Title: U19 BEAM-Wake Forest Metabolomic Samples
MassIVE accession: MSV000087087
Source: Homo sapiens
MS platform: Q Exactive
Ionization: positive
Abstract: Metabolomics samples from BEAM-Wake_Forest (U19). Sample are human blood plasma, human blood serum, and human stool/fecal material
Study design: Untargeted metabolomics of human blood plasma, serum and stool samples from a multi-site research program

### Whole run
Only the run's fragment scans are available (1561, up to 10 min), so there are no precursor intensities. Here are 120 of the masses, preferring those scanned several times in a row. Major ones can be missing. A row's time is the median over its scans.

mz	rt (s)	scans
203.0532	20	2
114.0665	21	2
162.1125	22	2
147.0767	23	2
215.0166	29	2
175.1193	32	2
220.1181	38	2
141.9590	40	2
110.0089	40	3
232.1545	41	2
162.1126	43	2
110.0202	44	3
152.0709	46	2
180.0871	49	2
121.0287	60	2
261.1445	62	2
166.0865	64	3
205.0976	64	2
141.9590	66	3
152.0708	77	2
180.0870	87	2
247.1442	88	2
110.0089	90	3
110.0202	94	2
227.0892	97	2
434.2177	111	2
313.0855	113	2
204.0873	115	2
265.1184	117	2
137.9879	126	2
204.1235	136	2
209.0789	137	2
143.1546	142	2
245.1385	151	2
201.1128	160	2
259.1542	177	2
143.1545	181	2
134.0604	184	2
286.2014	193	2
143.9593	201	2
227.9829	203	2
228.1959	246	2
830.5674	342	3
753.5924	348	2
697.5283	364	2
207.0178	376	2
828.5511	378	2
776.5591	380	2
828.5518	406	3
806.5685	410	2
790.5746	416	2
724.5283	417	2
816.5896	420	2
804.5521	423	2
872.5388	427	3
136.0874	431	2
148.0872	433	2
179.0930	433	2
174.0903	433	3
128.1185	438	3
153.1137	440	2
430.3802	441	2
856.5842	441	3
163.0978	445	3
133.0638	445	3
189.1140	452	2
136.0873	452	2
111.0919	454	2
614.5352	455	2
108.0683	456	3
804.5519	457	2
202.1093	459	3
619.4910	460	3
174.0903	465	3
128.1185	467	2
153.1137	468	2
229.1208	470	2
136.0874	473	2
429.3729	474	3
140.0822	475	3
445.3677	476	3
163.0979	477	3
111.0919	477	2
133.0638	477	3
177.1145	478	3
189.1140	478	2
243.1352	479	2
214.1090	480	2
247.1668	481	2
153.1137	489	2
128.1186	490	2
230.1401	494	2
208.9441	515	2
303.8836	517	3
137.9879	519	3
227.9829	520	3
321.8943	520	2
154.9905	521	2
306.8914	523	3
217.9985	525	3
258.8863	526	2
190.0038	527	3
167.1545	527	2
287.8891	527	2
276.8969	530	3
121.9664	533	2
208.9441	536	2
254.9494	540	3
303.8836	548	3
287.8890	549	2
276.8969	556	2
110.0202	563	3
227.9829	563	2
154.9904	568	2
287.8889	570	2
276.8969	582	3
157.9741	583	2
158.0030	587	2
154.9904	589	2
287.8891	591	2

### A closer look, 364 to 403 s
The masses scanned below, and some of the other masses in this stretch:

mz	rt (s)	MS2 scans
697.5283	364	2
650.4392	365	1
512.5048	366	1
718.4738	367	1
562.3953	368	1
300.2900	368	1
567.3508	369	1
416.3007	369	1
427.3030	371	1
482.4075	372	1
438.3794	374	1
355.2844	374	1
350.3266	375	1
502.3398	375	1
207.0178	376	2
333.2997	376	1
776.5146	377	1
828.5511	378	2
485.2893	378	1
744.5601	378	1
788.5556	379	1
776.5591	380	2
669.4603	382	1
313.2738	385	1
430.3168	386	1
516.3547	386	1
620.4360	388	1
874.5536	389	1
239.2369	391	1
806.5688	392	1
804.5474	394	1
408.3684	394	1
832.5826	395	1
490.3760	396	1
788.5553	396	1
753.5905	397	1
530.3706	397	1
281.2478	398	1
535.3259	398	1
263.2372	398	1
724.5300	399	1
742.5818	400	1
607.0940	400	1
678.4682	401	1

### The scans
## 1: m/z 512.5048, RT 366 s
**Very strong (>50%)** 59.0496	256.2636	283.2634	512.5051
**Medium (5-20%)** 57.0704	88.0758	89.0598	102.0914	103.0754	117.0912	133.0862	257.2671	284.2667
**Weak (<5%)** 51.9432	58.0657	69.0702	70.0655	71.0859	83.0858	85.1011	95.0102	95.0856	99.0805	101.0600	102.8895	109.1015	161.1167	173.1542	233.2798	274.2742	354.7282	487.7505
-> Best ion formula, uncertain: C32H66NO3+. This scan alone may not settle the call.
Peak assignments: 512.5051: C32H66NO3+ precursor; 283.2634: C18H35O2+; 274.2742: C16H36NO2+; 256.2636: C16H34NO+; 173.1542: C10H21O2+; 117.0912: C6H13O2+; 109.1015: C8H13+; 103.0754: C5H11O2+; 102.0914: C5H12NO+; 101.0600: C5H9O2+; 95.0856: C7H11+; 88.0758: C4H10NO+; 83.0858: C6H11+; 70.0655: C4H8N+; 69.0702: C5H9+; 59.0496: C3H7O+; 57.0704: C4H9+

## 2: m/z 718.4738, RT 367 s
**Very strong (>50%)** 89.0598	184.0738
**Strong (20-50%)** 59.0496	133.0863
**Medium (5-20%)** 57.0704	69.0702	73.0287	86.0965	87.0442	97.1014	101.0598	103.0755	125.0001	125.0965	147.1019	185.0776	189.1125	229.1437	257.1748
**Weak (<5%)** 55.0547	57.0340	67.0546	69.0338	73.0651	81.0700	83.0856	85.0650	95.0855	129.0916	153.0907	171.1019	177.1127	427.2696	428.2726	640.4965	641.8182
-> Low-mass fragments fit 147.1019 C7H15O3+, 133.0863 C6H13O3+, 125.0965 C8H13O+, 103.0755 C5H11O2+, 101.0598 C5H9O2+, 97.1014 C7H13+, 89.0598 C4H9O2+, 87.0442 C4H7O2+, 86.0965 C5H12N+, 73.0287 C3H5O2+, 69.0702 C5H9+, 59.0496 C3H7O+, 57.0704 C4H9+. Possible markers: 133.0863 (polyethylene glycol unit), 89.0598 (polyethylene glycol unit).

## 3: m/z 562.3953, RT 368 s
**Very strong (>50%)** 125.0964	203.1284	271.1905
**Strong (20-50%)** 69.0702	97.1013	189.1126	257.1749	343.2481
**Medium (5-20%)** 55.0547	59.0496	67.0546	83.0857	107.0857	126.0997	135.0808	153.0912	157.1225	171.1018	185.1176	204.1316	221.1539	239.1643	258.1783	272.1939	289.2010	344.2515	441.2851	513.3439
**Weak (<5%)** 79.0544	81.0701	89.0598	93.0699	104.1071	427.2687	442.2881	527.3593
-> Ion C29H56NO9+, likely [M+NH4]+ of C29H52O9; structure open. Likely class: Fatty Acyls.
Peak assignments: 527.3593: C29H51O8+; 513.3439: C28H49O8+; 343.2481: C19H35O5+; 289.2010: C15H29O5+; 271.1905: C15H27O4+; 257.1749: C14H25O4+; 239.1643: C14H23O3+; 221.1539: C14H21O2+; 203.1284: C10H19O4+; 189.1126: C9H17O4+; 185.1176: C10H17O3+; 171.1018: C9H15O3+; 157.1225: C9H17O2+; 153.0912: C9H13O2+; 135.0808: C9H11O+; 125.0964: C8H13O+; 107.0857: C8H11+; 97.1013: C7H13+; 93.0699: C7H9+; 83.0857: C6H11+; 81.0701: C6H9+; 69.0702: C5H9+; 67.0546: C5H7+; 59.0496: C3H7O+; 55.0547: C4H7+

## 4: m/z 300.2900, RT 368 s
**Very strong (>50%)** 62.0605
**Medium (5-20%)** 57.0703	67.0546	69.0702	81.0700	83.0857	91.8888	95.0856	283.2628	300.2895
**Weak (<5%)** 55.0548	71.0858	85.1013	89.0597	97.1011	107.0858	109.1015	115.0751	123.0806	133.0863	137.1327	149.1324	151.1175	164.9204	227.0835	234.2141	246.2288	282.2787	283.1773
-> Neutral formula C18H37NO2 ([M+H]+); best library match Palmitoylethanolamide, SMILES CCCCCCCCCCCCCCCC(=O)NCCO. Shorthand NAE 16:0. Chain, branch and double-bond positions are not determined. Belongs to Organic acids and derivatives > Carboximidic acids and derivatives.
Peak assignments: 300.2895: C18H38NO2+ precursor; 283.2628: C18H35O2+; 282.2787: C18H36NO+; 109.1015: C8H13+; 97.1011: C7H13+; 95.0856: C7H11+; 85.1013: C6H13+; 83.0857: C6H11+; 81.0700: C6H9+; 71.0858: C5H11+; 69.0702: C5H9+; 67.0546: C5H7+; 62.0605: C2H8NO+; 57.0703: C4H9+; 55.0548: C4H7+

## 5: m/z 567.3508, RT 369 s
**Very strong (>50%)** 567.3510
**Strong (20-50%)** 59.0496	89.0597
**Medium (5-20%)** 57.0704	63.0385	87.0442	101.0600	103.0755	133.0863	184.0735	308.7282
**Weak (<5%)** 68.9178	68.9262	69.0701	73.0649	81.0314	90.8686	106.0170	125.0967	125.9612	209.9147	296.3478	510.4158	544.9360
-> Appears at about the same time as scan 3, and together they fit one molecule, C29H52O9, as [M+NH4]+ there and [M+Na]+ here. So this ion is probably C29H52NaO9+.
Peak assignments: 567.3510: C29H52NaO9+ precursor; 133.0863: C6H13O3+; 125.0967: C8H13O+; 103.0755: C5H11O2+; 101.0600: C5H9O2+; 89.0597: C4H9O2+; 87.0442: C4H7O2+; 81.0314: C3H6NaO+; 73.0649: C4H9O+; 69.0701: C5H9+; 59.0496: C3H7O+; 57.0704: C4H9+

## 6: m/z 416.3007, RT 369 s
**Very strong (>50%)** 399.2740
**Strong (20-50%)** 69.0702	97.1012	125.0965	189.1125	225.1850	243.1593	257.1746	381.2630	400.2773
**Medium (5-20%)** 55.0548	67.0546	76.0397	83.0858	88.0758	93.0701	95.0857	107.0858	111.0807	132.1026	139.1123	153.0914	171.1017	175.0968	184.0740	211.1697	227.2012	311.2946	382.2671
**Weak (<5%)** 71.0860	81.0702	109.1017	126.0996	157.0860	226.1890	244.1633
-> Composition C22H42NO6+; not identified further.
Peak assignments: 399.2740: C22H39O6+; 381.2630: C22H37O5+; 311.2946: C20H39O2+; 257.1746: C14H25O4+; 243.1593: C13H23O4+; 227.2012: C14H27O2+; 225.1850: C14H25O2+; 211.1697: C13H23O2+; 189.1125: C9H17O4+; 175.0968: C8H15O4+; 171.1017: C9H15O3+; 157.0860: C8H13O3+; 153.0914: C9H13O2+; 139.1123: C9H15O+; 125.0965: C8H13O+; 111.0807: C7H11O+; 107.0858: C8H11+; 97.1012: C7H13+; 95.0857: C7H11+; 93.0701: C7H9+; 83.0858: C6H11+; 81.0702: C6H9+; 71.0860: C5H11+; 69.0702: C5H9+; 67.0546: C5H7+; 55.0548: C4H7+

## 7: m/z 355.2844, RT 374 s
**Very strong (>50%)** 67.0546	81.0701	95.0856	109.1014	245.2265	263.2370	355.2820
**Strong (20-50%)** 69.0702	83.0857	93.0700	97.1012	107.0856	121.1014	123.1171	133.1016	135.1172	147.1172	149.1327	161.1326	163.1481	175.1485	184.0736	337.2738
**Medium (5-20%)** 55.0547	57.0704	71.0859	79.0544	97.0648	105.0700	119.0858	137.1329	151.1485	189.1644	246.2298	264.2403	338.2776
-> Tentative: MG 18:2 (C21H38O4, [M+H]+). The chain is known only by its carbons and double bonds. Belongs to monoacylglycerol.
Peak assignments: 355.2820: C21H39O4+ precursor; 337.2738: C21H37O3+; 263.2370: C18H31O+; 245.2265: C18H29+; 189.1644: C14H21+; 175.1485: C13H19+; 163.1481: C12H19+; 161.1326: C12H17+; 151.1485: C11H19+; 149.1327: C11H17+; 147.1172: C11H15+; 137.1329: C10H17+; 135.1172: C10H15+; 133.1016: C10H13+; 123.1171: C9H15+; 121.1014: C9H13+; 119.0858: C9H11+; 109.1014: C8H13+; 107.0856: C8H11+; 105.0700: C8H9+; 97.1012: C7H13+; 97.0648: C6H9O+; 95.0856: C7H11+; 93.0700: C7H9+; 83.0857: C6H11+; 81.0701: C6H9+; 79.0544: C6H7+

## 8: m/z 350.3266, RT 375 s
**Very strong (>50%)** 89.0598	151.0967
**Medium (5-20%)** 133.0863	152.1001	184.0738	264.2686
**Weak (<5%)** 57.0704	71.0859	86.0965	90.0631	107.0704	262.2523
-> Ion C19H44NO4+, likely [M+NH4]+ of C19H40O4; structure open. Likely class: Organooxygen compounds.
Candidates for C19H40O4 [M+NH4]+, with the chance of each: 50% 2-[2-(2-tridecoxyethoxy)ethoxy]ethanol, CCCCCCCCCCCCCOCCOCCOCCO; 9% 2-[2-(2-tridecan-2-yloxyethoxy)ethoxy]ethanol, CCCCCCCCCCCC(C)OCCOCCOCCO; 41% something else
Peak assignments: 264.2686: C18H34N+; 151.0967: C6H15O4+

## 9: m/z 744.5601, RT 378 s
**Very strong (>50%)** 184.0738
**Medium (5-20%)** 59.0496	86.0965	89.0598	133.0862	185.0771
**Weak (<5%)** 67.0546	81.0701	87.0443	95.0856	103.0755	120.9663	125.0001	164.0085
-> Ranked ion formulas (unconfirmed): C39H79NNaO10+ 0.19. Low-mass fragments fit 133.0862 C6H13O3+, 89.0598 C4H9O2+, 86.0965 C5H12N+, 59.0496 C3H7O+.

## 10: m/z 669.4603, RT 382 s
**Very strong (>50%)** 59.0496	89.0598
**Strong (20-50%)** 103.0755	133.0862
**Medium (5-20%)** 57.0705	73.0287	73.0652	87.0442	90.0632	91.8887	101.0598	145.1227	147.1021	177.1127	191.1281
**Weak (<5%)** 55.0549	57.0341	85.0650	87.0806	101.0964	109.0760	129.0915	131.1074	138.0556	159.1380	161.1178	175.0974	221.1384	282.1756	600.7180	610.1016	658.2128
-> Low-mass fragments fit 147.1021 C7H15O3+, 145.1227 C8H17O2+, 133.0862 C6H13O3+, 103.0755 C5H11O2+, 101.0598 C5H9O2+, 89.0598 C4H9O2+, 87.0442 C4H7O2+, 73.0652 C4H9O+, 73.0287 C3H5O2+, 59.0496 C3H7O+. Possible markers: 133.0862 (polyethylene glycol unit), 89.0598 (polyethylene glycol unit).

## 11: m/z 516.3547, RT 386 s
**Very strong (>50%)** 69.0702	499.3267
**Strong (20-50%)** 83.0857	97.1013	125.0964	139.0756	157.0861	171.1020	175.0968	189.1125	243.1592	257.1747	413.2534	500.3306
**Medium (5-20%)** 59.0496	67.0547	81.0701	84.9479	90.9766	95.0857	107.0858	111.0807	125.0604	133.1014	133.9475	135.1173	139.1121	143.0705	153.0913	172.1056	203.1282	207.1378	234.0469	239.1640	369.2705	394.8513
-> Best ion formula, uncertain: C27H50NO8+.
Peak assignments: 499.3267: C27H47O8+; 413.2534: C22H37O7+; 257.1747: C14H25O4+; 243.1592: C13H23O4+; 239.1640: C14H23O3+; 207.1378: C13H19O2+; 203.1282: C10H19O4+; 189.1125: C9H17O4+; 175.0968: C8H15O4+; 171.1020: C9H15O3+; 157.0861: C8H13O3+; 153.0913: C9H13O2+; 143.0705: C7H11O3+; 139.1121: C9H15O+; 139.0756: C8H11O2+; 135.1173: C10H15+; 133.1014: C10H13+; 125.0964: C8H13O+; 125.0604: C7H9O2+; 111.0807: C7H11O+; 107.0858: C8H11+; 97.1013: C7H13+; 95.0857: C7H11+; 83.0857: C6H11+; 81.0701: C6H9+; 69.0702: C5H9+; 67.0547: C5H7+; 59.0496: C3H7O+

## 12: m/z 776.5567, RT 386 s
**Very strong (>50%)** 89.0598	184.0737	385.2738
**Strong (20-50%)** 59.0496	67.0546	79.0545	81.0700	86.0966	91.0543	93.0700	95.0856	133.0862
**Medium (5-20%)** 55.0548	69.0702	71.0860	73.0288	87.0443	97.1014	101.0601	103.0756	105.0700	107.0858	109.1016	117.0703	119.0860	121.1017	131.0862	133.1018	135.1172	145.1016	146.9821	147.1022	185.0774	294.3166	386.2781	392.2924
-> Best ion formula, uncertain: C45H79NO7P+. This scan alone may not settle the call.
Peak assignments: 392.2924: C20H43NO4P+; 385.2738: C25H37O3+; 294.3166: C20H40N+; 184.0737: C5H15NO4P+; 147.1022: C7H15O3+; 145.1016: C11H13+; 135.1172: C10H15+; 133.1018: C10H13+; 131.0862: C10H11+; 121.1017: C9H13+; 119.0860: C9H11+; 117.0703: C9H9+; 109.1016: C8H13+; 107.0858: C8H11+; 105.0700: C8H9+; 103.0756: C5H11O2+; 101.0601: C5H9O2+; 97.1014: C7H13+; 95.0856: C7H11+; 93.0700: C7H9+; 91.0543: C7H7+; 87.0443: C4H7O2+; 86.0966: C5H12N+; 81.0700: C6H9+; 79.0545: C6H7+; 73.0288: C3H5O2+; 71.0860: C5H11+; 69.0702: C5H9+; 67.0546: C5H7+; 59.0496: C3H7O+; 55.0548: C4H7+

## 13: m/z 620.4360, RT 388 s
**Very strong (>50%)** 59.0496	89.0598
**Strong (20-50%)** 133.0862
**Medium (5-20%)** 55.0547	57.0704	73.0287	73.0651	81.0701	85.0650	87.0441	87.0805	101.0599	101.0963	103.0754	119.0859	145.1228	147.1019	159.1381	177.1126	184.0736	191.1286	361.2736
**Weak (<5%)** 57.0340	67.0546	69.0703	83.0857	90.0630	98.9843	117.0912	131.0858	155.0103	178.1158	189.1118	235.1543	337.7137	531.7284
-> Ranked ion formulas (unconfirmed): C32H62NO10+ 0.24. Low-mass fragments fit 159.1381 C9H19O2+, 147.1019 C7H15O3+, 145.1228 C8H17O2+, 133.0862 C6H13O3+, 119.0859 C9H11+, 103.0754 C5H11O2+, 101.0963 C6H13O+, 101.0599 C5H9O2+, 89.0598 C4H9O2+, 87.0805 C5H11O+, 87.0441 C4H7O2+, 85.0650 C5H9O+, 81.0701 C6H9+, 73.0651 C4H9O+, 73.0287 C3H5O2+, 59.0496 C3H7O+, 57.0704 C4H9+, 55.0547 C4H7+. Possible markers: 133.0862 (polyethylene glycol unit), 89.0598 (polyethylene glycol unit).

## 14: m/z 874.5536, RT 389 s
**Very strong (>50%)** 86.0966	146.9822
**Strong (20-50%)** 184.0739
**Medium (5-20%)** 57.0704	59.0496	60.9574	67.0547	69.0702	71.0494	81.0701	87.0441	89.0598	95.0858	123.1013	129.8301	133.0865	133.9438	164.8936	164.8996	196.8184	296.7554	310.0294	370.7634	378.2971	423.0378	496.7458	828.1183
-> Low-mass fragments fit 133.0865 C6H13O3+, 95.0858 C7H11+, 89.0598 C4H9O2+, 87.0441 C4H7O2+, 86.0966 C5H12N+, 81.0701 C6H9+, 71.0494 C4H7O+, 69.0702 C5H9+, 67.0547 C5H7+, 59.0496 C3H7O+, 57.0704 C4H9+. Possible markers: 89.0598 (polyethylene glycol unit).

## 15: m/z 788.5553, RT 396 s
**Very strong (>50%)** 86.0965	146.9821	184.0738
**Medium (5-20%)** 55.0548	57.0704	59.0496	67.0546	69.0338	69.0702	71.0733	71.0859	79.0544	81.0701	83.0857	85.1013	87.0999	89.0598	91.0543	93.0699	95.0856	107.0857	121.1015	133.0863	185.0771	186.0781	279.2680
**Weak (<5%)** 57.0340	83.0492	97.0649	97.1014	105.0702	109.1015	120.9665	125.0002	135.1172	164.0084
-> Best ion formula, uncertain: C44H80NNaO7P+. Likely class: Glycerophospholipids.
Peak assignments: 279.2680: C19H35O+; 146.9821: C2H5NaO4P+; 121.1015: C9H13+; 109.1015: C8H13+; 107.0857: C8H11+; 97.1014: C7H13+; 97.0649: C6H9O+; 95.0856: C7H11+; 93.0699: C7H9+; 91.0543: C7H7+; 86.0965: C5H12N+; 85.1013: C6H13+; 83.0857: C6H11+; 81.0701: C6H9+; 79.0544: C6H7+; 71.0859: C5H11+; 69.0702: C5H9+; 69.0338: C4H5O+; 67.0546: C5H7+; 59.0496: C3H7O+; 57.0704: C4H9+; 57.0340: C3H5O+; 55.0548: C4H7+

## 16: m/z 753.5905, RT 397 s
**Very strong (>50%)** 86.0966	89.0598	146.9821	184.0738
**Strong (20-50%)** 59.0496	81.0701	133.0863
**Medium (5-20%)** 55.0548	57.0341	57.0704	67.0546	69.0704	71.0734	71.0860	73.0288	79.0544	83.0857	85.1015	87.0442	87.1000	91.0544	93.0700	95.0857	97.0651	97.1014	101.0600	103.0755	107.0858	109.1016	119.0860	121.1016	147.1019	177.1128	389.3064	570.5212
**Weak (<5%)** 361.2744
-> Probably SM 36:1;O2, C41H83N2O6P, as [M+Na]+. This scan alone may not settle the call.
Peak assignments: 570.5212: C36H69NNaO2+; 147.1019: C7H15O3+; 146.9821: C2H5NaO4P+; 121.1016: C9H13+; 119.0860: C9H11+; 109.1016: C8H13+; 107.0858: C8H11+; 103.0755: C5H11O2+; 101.0600: C5H9O2+; 97.1014: C7H13+; 97.0651: C6H9O+; 95.0857: C7H11+; 93.0700: C7H9+; 91.0544: C7H7+; 87.0442: C4H7O2+; 86.0966: C5H12N+; 85.1015: C6H13+; 83.0857: C6H11+; 81.0701: C6H9+; 79.0544: C6H7+; 73.0288: C3H5O2+; 71.0860: C5H11+; 69.0704: C5H9+; 67.0546: C5H7+; 59.0496: C3H7O+; 57.0704: C4H9+; 57.0341: C3H5O+; 55.0548: C4H7+

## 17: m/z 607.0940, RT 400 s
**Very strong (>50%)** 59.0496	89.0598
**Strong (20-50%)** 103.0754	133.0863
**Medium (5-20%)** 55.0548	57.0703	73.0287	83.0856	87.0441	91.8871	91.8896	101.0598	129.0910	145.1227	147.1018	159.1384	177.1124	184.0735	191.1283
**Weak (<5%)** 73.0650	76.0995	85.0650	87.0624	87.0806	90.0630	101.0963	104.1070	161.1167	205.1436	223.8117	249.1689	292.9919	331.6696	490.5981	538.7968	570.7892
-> Ranked ion formulas (unconfirmed): C26H23O17+ 0.86; C18H29N2O17P2+ 0.10. The first would be C26H22O17 as [M+H]+. Under C26H23O17+: assigned product ions: 133.0863 C6H13O3+, 129.0910 C7H13O2+, 103.0754 C5H11O2+, 101.0963 C6H13O+, 101.0598 C5H9O2+, 89.0598 C4H9O2+, 87.0441 C4H7O2+, 85.0650 C5H9O+, 83.0856 C6H11+, 73.0650 C4H9O+, 73.0287 C3H5O2+, 59.0496 C3H7O+, 57.0703 C4H9+, 55.0548 C4H7+.

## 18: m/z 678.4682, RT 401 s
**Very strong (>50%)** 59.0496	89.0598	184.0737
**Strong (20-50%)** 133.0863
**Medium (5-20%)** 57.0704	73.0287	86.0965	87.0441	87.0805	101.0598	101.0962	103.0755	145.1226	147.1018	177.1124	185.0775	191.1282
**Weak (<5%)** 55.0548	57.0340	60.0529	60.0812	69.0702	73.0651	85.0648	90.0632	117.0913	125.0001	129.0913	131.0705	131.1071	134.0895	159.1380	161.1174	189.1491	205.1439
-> Low-mass fragments fit 147.1018 C7H15O3+, 145.1226 C8H17O2+, 133.0863 C6H13O3+, 103.0755 C5H11O2+, 101.0962 C6H13O+, 101.0598 C5H9O2+, 89.0598 C4H9O2+, 87.0805 C5H11O+, 87.0441 C4H7O2+, 86.0965 C5H12N+, 73.0287 C3H5O2+, 59.0496 C3H7O+, 57.0704 C4H9+. Possible markers: 133.0863 (polyethylene glycol unit), 89.0598 (polyethylene glycol unit).

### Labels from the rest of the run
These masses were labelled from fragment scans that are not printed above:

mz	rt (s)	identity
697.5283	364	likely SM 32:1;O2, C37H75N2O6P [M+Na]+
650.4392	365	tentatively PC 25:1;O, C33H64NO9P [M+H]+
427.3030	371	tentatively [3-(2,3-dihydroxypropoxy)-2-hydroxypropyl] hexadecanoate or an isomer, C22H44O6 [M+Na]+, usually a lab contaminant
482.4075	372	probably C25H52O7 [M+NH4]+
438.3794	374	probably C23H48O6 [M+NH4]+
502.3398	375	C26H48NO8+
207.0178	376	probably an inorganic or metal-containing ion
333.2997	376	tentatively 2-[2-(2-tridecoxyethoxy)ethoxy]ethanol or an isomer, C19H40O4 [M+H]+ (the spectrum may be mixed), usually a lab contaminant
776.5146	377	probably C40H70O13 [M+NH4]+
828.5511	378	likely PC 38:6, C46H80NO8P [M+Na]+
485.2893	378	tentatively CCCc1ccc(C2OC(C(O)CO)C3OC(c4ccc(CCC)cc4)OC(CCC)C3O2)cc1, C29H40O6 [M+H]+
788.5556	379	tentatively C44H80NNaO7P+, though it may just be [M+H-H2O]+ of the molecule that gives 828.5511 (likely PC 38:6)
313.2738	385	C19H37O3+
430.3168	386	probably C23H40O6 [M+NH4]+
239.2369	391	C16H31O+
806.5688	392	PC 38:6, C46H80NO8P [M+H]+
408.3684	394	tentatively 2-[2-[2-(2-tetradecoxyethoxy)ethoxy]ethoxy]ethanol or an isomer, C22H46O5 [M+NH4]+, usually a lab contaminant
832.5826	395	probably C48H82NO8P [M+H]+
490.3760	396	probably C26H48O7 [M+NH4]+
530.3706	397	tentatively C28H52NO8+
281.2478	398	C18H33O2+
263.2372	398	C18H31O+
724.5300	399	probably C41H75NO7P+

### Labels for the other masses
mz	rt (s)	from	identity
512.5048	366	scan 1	tentatively C32H66NO3+
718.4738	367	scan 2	unlabelled
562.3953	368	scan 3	probably C29H52O9 [M+NH4]+
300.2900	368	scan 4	putatively Palmitoylethanolamide or an isomer, C18H37NO2 [M+H]+
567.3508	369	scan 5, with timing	probably [M+Na]+ of the molecule that gives 562.3953 (C29H52O9)
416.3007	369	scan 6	C22H42NO6+
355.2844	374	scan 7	tentatively MG 18:2 or an isomer, C21H38O4 [M+H]+
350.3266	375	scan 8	probably C19H40O4 [M+NH4]+
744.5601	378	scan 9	unlabelled
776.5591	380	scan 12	tentatively C45H79NO7P+
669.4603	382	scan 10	unlabelled
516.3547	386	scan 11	tentatively C27H50NO8+
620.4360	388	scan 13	unlabelled
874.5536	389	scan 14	unlabelled
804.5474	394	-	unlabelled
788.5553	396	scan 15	tentatively C44H80NNaO7P+
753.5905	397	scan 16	likely SM 36:1;O2, C41H83N2O6P [M+Na]+
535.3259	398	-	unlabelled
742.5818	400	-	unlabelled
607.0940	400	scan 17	unlabelled
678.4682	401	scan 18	unlabelled

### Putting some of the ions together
- At 368 s, 2 masses probably come from one molecule, C29H52O9: 562.3953 [M+NH4]+ and 567.3508 [M+Na]+.